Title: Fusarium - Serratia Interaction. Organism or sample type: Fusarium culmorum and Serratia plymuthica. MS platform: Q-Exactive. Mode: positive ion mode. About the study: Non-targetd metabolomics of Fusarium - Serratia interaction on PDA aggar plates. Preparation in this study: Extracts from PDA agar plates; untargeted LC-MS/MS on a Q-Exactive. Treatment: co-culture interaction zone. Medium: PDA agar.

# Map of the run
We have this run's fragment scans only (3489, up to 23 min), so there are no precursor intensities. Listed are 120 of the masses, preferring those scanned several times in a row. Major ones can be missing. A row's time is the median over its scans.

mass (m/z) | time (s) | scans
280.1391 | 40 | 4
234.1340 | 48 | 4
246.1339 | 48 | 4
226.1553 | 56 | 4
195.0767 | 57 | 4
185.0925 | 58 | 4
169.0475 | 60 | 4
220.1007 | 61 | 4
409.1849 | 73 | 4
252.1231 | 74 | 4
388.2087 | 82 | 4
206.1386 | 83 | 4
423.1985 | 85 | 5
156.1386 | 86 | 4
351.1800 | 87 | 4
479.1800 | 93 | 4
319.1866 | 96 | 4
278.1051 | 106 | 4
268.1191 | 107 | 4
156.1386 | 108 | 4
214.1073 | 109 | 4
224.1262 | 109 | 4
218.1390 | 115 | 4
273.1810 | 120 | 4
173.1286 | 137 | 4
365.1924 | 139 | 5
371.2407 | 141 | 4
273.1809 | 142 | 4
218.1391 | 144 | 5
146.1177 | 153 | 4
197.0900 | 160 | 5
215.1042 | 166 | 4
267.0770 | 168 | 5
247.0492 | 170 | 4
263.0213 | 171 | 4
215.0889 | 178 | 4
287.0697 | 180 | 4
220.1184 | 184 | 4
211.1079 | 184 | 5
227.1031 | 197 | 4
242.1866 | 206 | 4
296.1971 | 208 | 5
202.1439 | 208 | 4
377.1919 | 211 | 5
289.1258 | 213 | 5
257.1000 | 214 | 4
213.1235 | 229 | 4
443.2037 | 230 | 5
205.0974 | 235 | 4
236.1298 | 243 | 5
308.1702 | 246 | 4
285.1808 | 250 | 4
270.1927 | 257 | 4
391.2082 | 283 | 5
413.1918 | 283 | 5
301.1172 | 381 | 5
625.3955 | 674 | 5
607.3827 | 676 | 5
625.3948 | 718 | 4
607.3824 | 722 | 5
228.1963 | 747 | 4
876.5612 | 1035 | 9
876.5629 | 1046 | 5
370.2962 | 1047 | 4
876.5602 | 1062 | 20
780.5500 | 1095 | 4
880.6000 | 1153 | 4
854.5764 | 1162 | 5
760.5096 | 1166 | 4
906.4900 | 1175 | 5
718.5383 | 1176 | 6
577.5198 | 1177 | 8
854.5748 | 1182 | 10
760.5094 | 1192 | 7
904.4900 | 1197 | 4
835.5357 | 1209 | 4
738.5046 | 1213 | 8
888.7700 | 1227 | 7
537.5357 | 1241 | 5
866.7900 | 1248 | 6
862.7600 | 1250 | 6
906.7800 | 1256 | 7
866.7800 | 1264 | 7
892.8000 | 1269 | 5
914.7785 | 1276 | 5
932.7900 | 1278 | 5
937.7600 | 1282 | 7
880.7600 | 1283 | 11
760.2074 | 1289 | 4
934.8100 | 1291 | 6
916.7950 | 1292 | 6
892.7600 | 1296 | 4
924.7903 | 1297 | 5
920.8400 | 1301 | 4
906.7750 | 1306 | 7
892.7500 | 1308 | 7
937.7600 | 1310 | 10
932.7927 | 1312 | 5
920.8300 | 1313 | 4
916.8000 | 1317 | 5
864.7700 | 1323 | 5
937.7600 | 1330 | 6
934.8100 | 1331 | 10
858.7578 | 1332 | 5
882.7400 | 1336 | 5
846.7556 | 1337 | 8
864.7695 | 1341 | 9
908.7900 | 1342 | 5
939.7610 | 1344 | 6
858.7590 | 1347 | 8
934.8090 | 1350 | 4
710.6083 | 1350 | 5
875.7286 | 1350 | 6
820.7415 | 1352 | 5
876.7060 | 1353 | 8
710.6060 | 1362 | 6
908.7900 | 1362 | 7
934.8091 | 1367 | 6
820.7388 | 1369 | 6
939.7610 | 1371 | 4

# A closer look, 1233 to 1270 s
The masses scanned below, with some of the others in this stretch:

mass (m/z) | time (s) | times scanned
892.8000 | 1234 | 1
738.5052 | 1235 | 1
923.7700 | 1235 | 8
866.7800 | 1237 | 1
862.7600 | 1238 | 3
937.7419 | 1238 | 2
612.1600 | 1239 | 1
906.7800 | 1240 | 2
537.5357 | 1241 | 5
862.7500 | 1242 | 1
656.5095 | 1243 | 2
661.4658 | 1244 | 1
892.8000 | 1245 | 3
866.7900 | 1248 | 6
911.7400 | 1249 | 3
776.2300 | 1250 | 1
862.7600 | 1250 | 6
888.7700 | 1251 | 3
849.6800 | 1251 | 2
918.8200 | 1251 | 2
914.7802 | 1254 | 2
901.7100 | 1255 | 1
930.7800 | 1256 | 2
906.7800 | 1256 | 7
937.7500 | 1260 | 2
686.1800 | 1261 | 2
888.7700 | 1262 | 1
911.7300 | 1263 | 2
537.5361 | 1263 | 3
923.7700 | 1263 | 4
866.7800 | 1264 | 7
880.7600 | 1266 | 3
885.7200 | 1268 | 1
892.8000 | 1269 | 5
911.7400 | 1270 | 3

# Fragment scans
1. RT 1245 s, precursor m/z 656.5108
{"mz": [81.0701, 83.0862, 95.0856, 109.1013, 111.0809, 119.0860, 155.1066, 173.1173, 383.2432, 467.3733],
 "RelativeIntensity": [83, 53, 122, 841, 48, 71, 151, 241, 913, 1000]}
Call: Ion formula probably C37H70NO8+.
Peaks: 81.0701: C6H9+ | 83.0862: C6H11+ | 95.0856: C7H11+ | 109.1013: C8H13+ | 111.0809: C7H11O+ | 119.0860: C9H11+ | 155.1066: C9H15O2+ | 173.1173: C9H17O3+ | 383.2432: C21H35O6+ | 467.3733: C28H51O5+

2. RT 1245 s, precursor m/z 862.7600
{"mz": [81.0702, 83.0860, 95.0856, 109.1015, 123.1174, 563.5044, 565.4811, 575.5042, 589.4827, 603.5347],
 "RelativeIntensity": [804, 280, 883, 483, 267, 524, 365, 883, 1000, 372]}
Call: Fragments with one fitting formula: 123.1174 C9H15+, 109.1015 C8H13+, 95.0856 C7H11+, 83.0860 C6H11+, 81.0702 C6H9+.

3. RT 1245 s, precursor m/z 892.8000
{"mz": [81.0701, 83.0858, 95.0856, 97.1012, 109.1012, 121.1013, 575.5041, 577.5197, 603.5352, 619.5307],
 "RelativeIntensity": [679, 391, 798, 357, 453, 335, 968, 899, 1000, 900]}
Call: Ion formula probably C55H106NO7+.
Peaks: 81.0701: C6H9+ | 83.0858: C6H11+ | 95.0856: C7H11+ | 97.1012: C7H13+ | 109.1012: C8H13+ | 121.1013: C9H13+ | 575.5041: C37H67O4+ | 577.5197: C37H69O4+ | 603.5352: C39H71O4+ | 619.5307: C39H71O5+

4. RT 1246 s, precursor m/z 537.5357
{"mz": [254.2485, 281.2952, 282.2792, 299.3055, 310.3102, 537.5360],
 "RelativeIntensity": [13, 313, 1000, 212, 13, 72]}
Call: Tentatively N-[2-(hexadecanoylamino)ethyl]hexadecanamide, CCCCCCCCCCCCCCCC(=O)NCCNC(=O)CCCCCCCCCCCCCCC or a related isomer (C34H68N2O2, [M+H]+). Estimated probability 0.58.
Peaks: 281.2952: C18H37N2+ | 282.2792: C18H36NO+ | 299.3055: C18H39N2O+ | 537.5360: precursor

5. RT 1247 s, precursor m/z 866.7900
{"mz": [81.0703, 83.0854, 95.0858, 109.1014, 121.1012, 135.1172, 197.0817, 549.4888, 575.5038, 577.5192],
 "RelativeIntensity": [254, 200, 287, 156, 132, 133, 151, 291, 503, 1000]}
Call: Fragments with one fitting formula: 135.1172 C10H15+, 121.1012 C9H13+, 109.1014 C8H13+, 95.0858 C7H11+, 83.0854 C6H11+, 81.0703 C6H9+.

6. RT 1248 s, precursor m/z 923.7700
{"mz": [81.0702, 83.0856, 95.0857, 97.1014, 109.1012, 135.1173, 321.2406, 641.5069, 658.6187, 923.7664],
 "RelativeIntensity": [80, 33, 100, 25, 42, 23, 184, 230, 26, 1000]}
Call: Ion formula probably C57H104NaO7+. Estimated probability 0.74.
Peaks: 81.0702: C6H9+ | 83.0856: C6H11+ | 95.0857: C7H11+ | 97.1014: C7H13+ | 109.1012: C8H13+ | 135.1173: C10H15+ | 923.7664: precursor

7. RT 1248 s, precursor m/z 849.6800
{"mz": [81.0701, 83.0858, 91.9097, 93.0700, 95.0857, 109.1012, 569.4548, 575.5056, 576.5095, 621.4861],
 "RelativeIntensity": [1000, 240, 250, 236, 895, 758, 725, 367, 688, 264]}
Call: Fragments with one fitting formula: 109.1012 C8H13+, 95.0857 C7H11+, 93.0700 C7H9+, 83.0858 C6H11+, 81.0701 C6H9+.

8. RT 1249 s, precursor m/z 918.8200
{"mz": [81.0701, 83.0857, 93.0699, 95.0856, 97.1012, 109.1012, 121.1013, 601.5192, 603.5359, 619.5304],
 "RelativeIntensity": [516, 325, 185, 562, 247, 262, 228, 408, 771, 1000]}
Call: Ion formula probably C57H108NO7+.
Peaks: 81.0701: C6H9+ | 83.0857: C6H11+ | 93.0699: C7H9+ | 95.0856: C7H11+ | 97.1012: C7H13+ | 109.1012: C8H13+ | 121.1013: C9H13+ | 601.5192: C39H69O4+ | 603.5359: C39H71O4+ | 619.5304: C39H71O5+

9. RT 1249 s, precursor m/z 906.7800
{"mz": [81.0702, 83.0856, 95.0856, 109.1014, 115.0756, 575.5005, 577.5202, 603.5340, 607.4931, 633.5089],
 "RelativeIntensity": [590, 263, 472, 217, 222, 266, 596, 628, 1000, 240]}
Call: Ion formula probably C55H104NO8+.
Peaks: 81.0702: C6H9+ | 83.0856: C6H11+ | 95.0856: C7H11+ | 109.1014: C8H13+ | 115.0756: C6H11O2+ | 575.5005: C37H67O4+ | 577.5202: C37H69O4+ | 603.5340: C39H71O4+ | 607.4931: C37H67O6+ | 633.5089: C39H69O6+

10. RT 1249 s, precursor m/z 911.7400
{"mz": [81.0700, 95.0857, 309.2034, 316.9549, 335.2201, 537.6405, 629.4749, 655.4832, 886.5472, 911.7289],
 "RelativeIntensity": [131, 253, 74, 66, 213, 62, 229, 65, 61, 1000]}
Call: Fragments with one fitting formula: 95.0857 C7H11+, 81.0700 C6H9+.

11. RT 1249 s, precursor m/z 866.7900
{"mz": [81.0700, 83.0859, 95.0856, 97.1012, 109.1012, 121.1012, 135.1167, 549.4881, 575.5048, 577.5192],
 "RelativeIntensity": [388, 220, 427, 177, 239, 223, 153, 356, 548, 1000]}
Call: Fragments with one fitting formula: 135.1167 C10H15+, 121.1012 C9H13+, 109.1012 C8H13+, 97.1012 C7H13+, 95.0856 C7H11+, 83.0859 C6H11+, 81.0700 C6H9+.

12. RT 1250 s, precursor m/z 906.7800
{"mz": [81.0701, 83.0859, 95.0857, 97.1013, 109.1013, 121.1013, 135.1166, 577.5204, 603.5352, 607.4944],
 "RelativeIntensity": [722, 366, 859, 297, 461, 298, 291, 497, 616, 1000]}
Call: Ion formula probably C55H104NO8+.
Peaks: 81.0701: C6H9+ | 83.0859: C6H11+ | 95.0857: C7H11+ | 97.1013: C7H13+ | 109.1013: C8H13+ | 121.1013: C9H13+ | 135.1166: C10H15+ | 577.5204: C37H69O4+ | 603.5352: C39H71O4+ | 607.4944: C37H67O6+

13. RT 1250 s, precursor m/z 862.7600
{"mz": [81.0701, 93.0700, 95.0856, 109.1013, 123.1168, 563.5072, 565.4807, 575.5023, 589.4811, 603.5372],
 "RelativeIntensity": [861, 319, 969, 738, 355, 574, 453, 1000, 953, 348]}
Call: Fragments with one fitting formula: 123.1168 C9H15+, 109.1013 C8H13+, 95.0856 C7H11+, 93.0700 C7H9+, 81.0701 C6H9+.

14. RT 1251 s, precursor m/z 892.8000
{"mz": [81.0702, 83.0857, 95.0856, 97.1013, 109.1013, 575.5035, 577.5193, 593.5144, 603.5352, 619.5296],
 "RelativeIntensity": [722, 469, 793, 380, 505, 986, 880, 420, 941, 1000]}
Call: Ion formula probably C55H106NO7+.
Peaks: 81.0702: C6H9+ | 83.0857: C6H11+ | 95.0856: C7H11+ | 97.1013: C7H13+ | 109.1013: C8H13+ | 575.5035: C37H67O4+ | 577.5193: C37H69O4+ | 593.5144: C37H69O5+ | 603.5352: C39H71O4+ | 619.5296: C39H71O5+

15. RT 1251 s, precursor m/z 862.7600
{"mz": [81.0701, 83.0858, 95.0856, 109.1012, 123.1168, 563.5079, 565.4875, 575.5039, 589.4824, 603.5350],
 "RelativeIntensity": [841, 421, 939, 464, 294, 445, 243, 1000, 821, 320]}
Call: Fragments with one fitting formula: 123.1168 C9H15+, 109.1012 C8H13+, 95.0856 C7H11+, 83.0858 C6H11+, 81.0701 C6H9+. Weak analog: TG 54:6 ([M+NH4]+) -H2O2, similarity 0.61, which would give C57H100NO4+.

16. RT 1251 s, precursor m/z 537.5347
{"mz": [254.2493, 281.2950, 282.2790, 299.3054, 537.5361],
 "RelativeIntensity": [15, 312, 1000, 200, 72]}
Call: Tentatively N-[2-(hexadecanoylamino)ethyl]hexadecanamide, CCCCCCCCCCCCCCCC(=O)NCCNC(=O)CCCCCCCCCCCCCCC or a related isomer (C34H68N2O2, [M+H]+). Estimated probability 0.58. Likely class: Fatty Acyls.
Peaks: 281.2950: C18H37N2+ | 282.2790: C18H36NO+ | 299.3054: C18H39N2O+ | 537.5361: precursor

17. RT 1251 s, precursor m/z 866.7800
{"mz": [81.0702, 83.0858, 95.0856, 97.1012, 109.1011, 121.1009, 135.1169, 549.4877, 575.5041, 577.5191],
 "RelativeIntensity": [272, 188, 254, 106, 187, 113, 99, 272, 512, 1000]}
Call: Ion formula probably C53H104NO7+.
Peaks: 81.0702: C6H9+ | 83.0858: C6H11+ | 95.0856: C7H11+ | 97.1012: C7H13+ | 109.1011: C8H13+ | 121.1009: C9H13+ | 135.1169: C10H15+ | 549.4877: C35H65O4+ | 577.5191: C37H69O4+

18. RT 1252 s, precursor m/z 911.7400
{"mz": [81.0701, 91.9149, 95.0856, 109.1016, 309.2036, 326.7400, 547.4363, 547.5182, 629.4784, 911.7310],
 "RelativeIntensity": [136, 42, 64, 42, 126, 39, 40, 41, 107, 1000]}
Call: Fragments with one fitting formula: 109.1016 C8H13+, 95.0856 C7H11+, 81.0701 C6H9+.

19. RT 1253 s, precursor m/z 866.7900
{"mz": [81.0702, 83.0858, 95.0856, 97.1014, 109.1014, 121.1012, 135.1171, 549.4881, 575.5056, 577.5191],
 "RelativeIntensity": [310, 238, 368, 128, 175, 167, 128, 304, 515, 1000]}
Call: Fragments with one fitting formula: 135.1171 C10H15+, 121.1012 C9H13+, 109.1014 C8H13+, 97.1014 C7H13+, 95.0856 C7H11+, 83.0858 C6H11+, 81.0702 C6H9+.

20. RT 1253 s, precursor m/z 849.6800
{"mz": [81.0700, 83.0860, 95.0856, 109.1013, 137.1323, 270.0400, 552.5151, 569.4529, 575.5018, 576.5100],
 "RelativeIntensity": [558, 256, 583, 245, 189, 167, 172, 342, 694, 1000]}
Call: Fragments with one fitting formula: 137.1323 C10H17+, 109.1013 C8H13+, 95.0856 C7H11+, 83.0860 C6H11+, 81.0700 C6H9+.

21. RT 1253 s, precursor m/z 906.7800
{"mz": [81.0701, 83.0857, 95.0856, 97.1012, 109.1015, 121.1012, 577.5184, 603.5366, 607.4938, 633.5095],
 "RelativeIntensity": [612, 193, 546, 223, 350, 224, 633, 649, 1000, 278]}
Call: Ion formula probably C55H104NO8+.
Peaks: 81.0701: C6H9+ | 83.0857: C6H11+ | 95.0856: C7H11+ | 97.1012: C7H13+ | 109.1015: C8H13+ | 121.1012: C9H13+ | 577.5184: C37H69O4+ | 603.5366: C39H71O4+ | 607.4938: C37H67O6+ | 633.5095: C39H69O6+

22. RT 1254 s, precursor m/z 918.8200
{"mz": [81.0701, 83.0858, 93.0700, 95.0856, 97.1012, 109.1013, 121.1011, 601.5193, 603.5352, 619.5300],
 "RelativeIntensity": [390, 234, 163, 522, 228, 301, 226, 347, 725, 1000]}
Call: Ion formula probably C57H108NO7+.
Peaks: 81.0701: C6H9+ | 83.0858: C6H11+ | 93.0700: C7H9+ | 95.0856: C7H11+ | 97.1012: C7H13+ | 109.1013: C8H13+ | 121.1011: C9H13+ | 601.5193: C39H69O4+ | 603.5352: C39H71O4+ | 619.5300: C39H71O5+

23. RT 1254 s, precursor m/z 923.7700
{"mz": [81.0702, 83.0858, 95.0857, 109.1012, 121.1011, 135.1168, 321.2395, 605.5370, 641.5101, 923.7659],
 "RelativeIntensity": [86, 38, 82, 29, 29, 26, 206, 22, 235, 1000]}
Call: Ion formula probably C57H104NaO7+.
Peaks: 81.0702: C6H9+ | 83.0858: C6H11+ | 95.0857: C7H11+ | 109.1012: C8H13+ | 121.1011: C9H13+ | 135.1168: C10H15+ | 321.2395: C18H34NaO3+ | 605.5370: C35H73O7+ | 923.7659: precursor

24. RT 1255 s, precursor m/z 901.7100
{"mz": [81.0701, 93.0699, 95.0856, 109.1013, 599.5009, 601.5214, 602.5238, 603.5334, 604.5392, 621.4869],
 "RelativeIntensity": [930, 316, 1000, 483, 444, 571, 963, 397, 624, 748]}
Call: Fragments with one fitting formula: 109.1013 C8H13+, 95.0856 C7H11+, 93.0699 C7H9+, 81.0701 C6H9+.

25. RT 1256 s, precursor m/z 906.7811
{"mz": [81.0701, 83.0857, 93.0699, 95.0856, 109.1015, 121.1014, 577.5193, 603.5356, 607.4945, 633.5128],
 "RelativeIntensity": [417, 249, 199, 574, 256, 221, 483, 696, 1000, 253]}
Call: Ion formula probably C55H104NO8+.
Peaks: 81.0701: C6H9+ | 83.0857: C6H11+ | 93.0699: C7H9+ | 95.0856: C7H11+ | 109.1015: C8H13+ | 121.1014: C9H13+ | 577.5193: C37H69O4+ | 603.5356: C39H71O4+ | 607.4945: C37H67O6+ | 633.5128: C39H69O6+

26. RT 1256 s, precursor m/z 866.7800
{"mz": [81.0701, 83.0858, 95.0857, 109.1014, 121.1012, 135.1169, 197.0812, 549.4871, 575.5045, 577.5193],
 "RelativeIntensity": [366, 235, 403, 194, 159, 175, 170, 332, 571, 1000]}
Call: Ion formula probably C53H104NO7+.
Peaks: 81.0701: C6H9+ | 83.0858: C6H11+ | 95.0857: C7H11+ | 109.1014: C8H13+ | 121.1012: C9H13+ | 135.1169: C10H15+ | 197.0812: C10H13O4+ | 549.4871: C35H65O4+ | 577.5193: C37H69O4+

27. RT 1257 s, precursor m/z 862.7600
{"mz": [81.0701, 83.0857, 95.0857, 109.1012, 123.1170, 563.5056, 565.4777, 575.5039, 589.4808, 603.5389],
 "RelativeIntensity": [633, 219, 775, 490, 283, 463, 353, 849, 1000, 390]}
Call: Fragments with one fitting formula: 123.1170 C9H15+, 109.1012 C8H13+, 95.0857 C7H11+, 83.0857 C6H11+, 81.0701 C6H9+.

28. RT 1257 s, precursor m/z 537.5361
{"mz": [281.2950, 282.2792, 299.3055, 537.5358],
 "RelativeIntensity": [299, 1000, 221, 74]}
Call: Tentatively N-[2-(hexadecanoylamino)ethyl]hexadecanamide, CCCCCCCCCCCCCCCC(=O)NCCNC(=O)CCCCCCCCCCCCCCC or a related isomer (C34H68N2O2, [M+H]+). Estimated probability 0.58.
Peaks: 281.2950: C18H37N2+ | 282.2792: C18H36NO+ | 299.3055: C18H39N2O+ | 537.5358: precursor

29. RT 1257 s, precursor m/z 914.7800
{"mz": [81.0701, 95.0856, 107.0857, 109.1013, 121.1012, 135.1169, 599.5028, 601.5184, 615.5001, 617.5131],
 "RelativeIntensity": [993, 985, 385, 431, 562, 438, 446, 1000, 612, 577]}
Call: Ion formula probably C55H105NNaO7+. Another ion of the same compound would help confirm this. Estimated probability 0.86.
Peaks: 81.0701: C6H9+ | 95.0856: C7H11+ | 107.0857: C8H11+ | 109.1013: C8H13+ | 121.1012: C9H13+ | 135.1169: C10H15+ | 599.5028: C37H68NaO4+ | 615.5001: C37H68NaO5+

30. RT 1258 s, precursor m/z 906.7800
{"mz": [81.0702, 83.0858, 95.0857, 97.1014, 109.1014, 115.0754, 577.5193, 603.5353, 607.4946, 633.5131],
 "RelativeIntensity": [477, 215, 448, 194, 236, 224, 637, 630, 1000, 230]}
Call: Ion formula probably C55H104NO8+.
Peaks: 81.0702: C6H9+ | 83.0858: C6H11+ | 95.0857: C7H11+ | 97.1014: C7H13+ | 109.1014: C8H13+ | 115.0754: C6H11O2+ | 577.5193: C37H69O4+ | 603.5353: C39H71O4+ | 607.4946: C37H67O6+ | 633.5131: C39H69O6+

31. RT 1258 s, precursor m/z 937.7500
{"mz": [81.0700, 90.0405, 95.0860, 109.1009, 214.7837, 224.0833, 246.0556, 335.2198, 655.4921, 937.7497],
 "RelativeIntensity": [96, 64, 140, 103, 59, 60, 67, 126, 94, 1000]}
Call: Ion formula probably C57H102NaO8+.
Peaks: 81.0700: C6H9+ | 95.0860: C7H11+ | 109.1009: C8H13+ | 224.0833: C15H12O2+• | 937.7497: precursor

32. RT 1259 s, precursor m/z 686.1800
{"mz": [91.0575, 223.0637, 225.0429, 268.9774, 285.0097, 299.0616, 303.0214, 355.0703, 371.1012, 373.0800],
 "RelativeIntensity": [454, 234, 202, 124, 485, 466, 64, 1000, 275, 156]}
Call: Likely siloxane background ion. Estimated probability 0.95.

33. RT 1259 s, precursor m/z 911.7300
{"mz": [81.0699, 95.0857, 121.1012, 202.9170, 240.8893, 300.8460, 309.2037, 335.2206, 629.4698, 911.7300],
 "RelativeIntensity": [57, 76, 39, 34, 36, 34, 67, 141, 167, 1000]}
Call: Ion formula probably C52H99N2O10+. Estimated probability 0.59.
Possible structures for C52H95NO10 [M+NH4]+ (probability): CCCCCCCCC=CCCC=CC(O)C(COC1OC(CO)C(O)C(O)C1O)NC(=O)CCCCCCCC=CCCCCCOC(=O)CCCCCCCCCCCCC, p=16% | CCCCCC=CCCC=CC(O)C(COC1OC(CO)C(O)C(O)C1O)NC(=O)CCCCCCCC=CCCCCCOC(=O)CCCCCCCCCCCCCCCC, p=8% | CCCCCC=CCCC=CC(O)C(COC1OC(CO)C(O)C(O)C1O)NC(=O)CCCCCCCC=CCCCCOC(=O)CCCCCCCCCCCCCCCCC, p=5% | CCCCCCCCCC=CCCC=CC(O)C(COC1OC(CO)C(O)C(O)C1O)NC(=O)CCCCCCCC=CCCCCOC(=O)CCCCCCCCCCCCC, p=4% | CCCCC=CCCCCCCC(O)C(=O)NC(COC1OC(CO)C(O)C(O)C1OC(=O)CCCCCC=CCCCCCCCC)C(O)C=CCCCCCCCCCCC, p=3% | other, p=64%
Peaks: 81.0699: C6H9+ | 95.0857: C7H11+ | 121.1012: C9H13+ | 309.2037: C13H29N2O6+ | 335.2206: C20H31O4+ | 629.4698: C34H65N2O8+ | 911.7300: precursor

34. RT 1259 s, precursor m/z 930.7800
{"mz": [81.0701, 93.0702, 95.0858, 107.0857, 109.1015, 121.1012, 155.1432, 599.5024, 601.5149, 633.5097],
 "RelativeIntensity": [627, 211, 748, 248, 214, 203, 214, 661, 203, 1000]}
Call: Ion formula probably C57H104NO8+.
Peaks: 81.0701: C6H9+ | 93.0702: C7H9+ | 95.0858: C7H11+ | 107.0857: C8H11+ | 109.1015: C8H13+ | 121.1012: C9H13+ | 155.1432: C10H19O+ | 599.5024: C39H67O4+ | 633.5097: C39H69O6+

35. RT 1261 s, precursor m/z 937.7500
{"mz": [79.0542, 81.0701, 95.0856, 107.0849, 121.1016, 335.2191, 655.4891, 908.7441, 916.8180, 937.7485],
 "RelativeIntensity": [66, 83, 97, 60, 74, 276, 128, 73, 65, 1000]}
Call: Ion formula probably C57H102NaO8+.
Peaks: 79.0542: C6H7+ | 81.0701: C6H9+ | 95.0856: C7H11+ | 107.0849: C8H11+ | 121.1016: C9H13+ | 335.2191: C18H32NaO4+ | 908.7441: C56H101NaO7+• | 937.7485: precursor

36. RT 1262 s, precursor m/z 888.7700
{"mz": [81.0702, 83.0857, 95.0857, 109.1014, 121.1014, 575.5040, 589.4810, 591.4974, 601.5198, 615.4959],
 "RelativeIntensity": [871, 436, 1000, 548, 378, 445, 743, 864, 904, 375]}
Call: Ion formula probably C55H102NO7+.
Peaks: 81.0702: C6H9+ | 83.0857: C6H11+ | 95.0857: C7H11+ | 109.1014: C8H13+ | 121.1014: C9H13+ | 575.5040: C37H67O4+ | 589.4810: C37H65O5+ | 591.4974: C37H67O5+ | 601.5198: C39H69O4+ | 615.4959: C39H67O5+

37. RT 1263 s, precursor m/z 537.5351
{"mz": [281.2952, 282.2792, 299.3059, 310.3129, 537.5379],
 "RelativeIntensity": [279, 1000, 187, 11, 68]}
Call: Tentatively N-[2-(hexadecanoylamino)ethyl]hexadecanamide, CCCCCCCCCCCCCCCC(=O)NCCNC(=O)CCCCCCCCCCCCCCC or a related isomer (C34H68N2O2, [M+H]+). Estimated probability 0.58.
Peaks: 281.2952: C18H37N2+ | 282.2792: C18H36NO+ | 299.3059: C18H39N2O+ | 537.5379: precursor

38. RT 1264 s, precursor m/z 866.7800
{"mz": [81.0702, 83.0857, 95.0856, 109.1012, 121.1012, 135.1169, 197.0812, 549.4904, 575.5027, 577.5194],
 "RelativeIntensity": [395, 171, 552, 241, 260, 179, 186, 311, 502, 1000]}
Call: Ion formula probably C53H104NO7+.
Peaks: 81.0702: C6H9+ | 83.0857: C6H11+ | 95.0856: C7H11+ | 109.1012: C8H13+ | 121.1012: C9H13+ | 135.1169: C10H15+ | 197.0812: C10H13O4+ | 549.4904: C35H65O4+ | 577.5194: C37H69O4+

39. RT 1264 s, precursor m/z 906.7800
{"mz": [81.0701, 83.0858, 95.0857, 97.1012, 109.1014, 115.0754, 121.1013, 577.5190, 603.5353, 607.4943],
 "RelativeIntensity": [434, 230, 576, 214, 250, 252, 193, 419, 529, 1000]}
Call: Ion formula probably C55H104NO8+.
Peaks: 81.0701: C6H9+ | 83.0858: C6H11+ | 95.0857: C7H11+ | 97.1012: C7H13+ | 109.1014: C8H13+ | 115.0754: C6H11O2+ | 121.1013: C9H13+ | 577.5190: C37H69O4+ | 603.5353: C39H71O4+ | 607.4943: C37H67O6+

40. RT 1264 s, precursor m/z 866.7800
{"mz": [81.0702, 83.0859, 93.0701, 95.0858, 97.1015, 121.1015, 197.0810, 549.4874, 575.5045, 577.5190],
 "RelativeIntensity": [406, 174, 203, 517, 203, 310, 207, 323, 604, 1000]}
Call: Ion formula probably C53H104NO7+.
Peaks: 81.0702: C6H9+ | 83.0859: C6H11+ | 93.0701: C7H9+ | 95.0858: C7H11+ | 97.1015: C7H13+ | 121.1015: C9H13+ | 197.0810: C10H13O4+ | 549.4874: C35H65O4+ | 577.5190: C37H69O4+

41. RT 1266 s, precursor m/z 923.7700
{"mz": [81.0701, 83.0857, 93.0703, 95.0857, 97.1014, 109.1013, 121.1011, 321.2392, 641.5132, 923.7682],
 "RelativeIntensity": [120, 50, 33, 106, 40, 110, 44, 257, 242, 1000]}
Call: Ion formula probably C57H104NaO7+.
Peaks: 81.0701: C6H9+ | 83.0857: C6H11+ | 93.0703: C7H9+ | 95.0857: C7H11+ | 97.1014: C7H13+ | 109.1013: C8H13+ | 121.1011: C9H13+ | 321.2392: C18H34NaO3+ | 923.7682: precursor

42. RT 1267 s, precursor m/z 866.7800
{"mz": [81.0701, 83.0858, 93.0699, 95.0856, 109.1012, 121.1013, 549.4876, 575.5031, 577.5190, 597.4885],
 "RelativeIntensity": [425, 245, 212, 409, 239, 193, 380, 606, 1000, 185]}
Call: Ion formula probably C53H104NO7+.
Peaks: 81.0701: C6H9+ | 83.0858: C6H11+ | 93.0699: C7H9+ | 95.0856: C7H11+ | 109.1012: C8H13+ | 121.1013: C9H13+ | 549.4876: C35H65O4+ | 577.5190: C37H69O4+

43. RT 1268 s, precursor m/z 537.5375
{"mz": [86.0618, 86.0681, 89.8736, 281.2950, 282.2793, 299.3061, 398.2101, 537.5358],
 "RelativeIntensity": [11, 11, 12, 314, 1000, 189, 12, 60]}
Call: Tentatively N-[2-(hexadecanoylamino)ethyl]hexadecanamide, CCCCCCCCCCCCCCCC(=O)NCCNC(=O)CCCCCCCCCCCCCCC or a related isomer (C34H68N2O2, [M+H]+). Estimated probability 0.58.
Peaks: 281.2950: C18H37N2+ | 282.2793: C18H36NO+ | 299.3061: C18H39N2O+ | 537.5358: precursor

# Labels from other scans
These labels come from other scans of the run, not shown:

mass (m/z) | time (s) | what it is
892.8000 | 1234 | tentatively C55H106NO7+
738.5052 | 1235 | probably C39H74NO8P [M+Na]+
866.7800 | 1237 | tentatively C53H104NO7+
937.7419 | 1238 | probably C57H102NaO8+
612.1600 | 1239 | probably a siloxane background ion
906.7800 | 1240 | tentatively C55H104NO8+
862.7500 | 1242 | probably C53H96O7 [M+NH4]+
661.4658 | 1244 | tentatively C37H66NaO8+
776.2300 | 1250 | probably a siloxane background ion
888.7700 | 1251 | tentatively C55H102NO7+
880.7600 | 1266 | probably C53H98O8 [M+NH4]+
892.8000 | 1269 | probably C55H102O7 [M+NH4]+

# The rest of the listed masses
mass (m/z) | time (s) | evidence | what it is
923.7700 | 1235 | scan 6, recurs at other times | tentatively C57H104NaO7+ (perhaps background, or a peak's tail)
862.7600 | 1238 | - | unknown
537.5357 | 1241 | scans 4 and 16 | tentatively N-[2-(hexadecanoylamino)ethyl]hexadecanamide or an isomer, C34H68N2O2 [M+H]+, usually a lab contaminant
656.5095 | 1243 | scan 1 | tentatively C37H70NO8+
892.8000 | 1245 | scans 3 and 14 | tentatively C55H106NO7+
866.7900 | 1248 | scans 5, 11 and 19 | unknown
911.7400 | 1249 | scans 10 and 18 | unknown
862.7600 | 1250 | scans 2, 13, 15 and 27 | unknown
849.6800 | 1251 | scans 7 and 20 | unknown
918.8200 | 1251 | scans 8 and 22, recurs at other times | tentatively C57H108NO7+ (perhaps background, or a peak's tail)
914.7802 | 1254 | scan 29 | tentatively C55H105NNaO7+
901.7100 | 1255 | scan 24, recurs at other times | unknown (perhaps background, or a peak's tail)
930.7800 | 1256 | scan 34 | tentatively C57H104NO8+
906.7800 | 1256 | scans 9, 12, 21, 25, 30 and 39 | tentatively C55H104NO8+
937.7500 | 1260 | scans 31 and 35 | tentatively C57H102NaO8+
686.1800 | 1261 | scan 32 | probably a siloxane background ion
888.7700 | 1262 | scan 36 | tentatively C55H102NO7+
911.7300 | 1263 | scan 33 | tentatively C52H99N2O10+
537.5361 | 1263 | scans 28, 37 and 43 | tentatively N-[2-(hexadecanoylamino)ethyl]hexadecanamide or an isomer, C34H68N2O2 [M+H]+, usually a lab contaminant
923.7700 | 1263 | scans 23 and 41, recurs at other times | tentatively C57H104NaO7+ (perhaps background, or a peak's tail)
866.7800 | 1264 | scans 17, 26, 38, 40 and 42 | tentatively C53H104NO7+
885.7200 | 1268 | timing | probably [M+Na]+ of the molecule that gives 880.7600 (C53H98O8)
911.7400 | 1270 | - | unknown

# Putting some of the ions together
- At 1266 s, 2 masses probably come from one molecule, C53H98O8: 880.7600 [M+NH4]+ and 885.7200 [M+Na]+.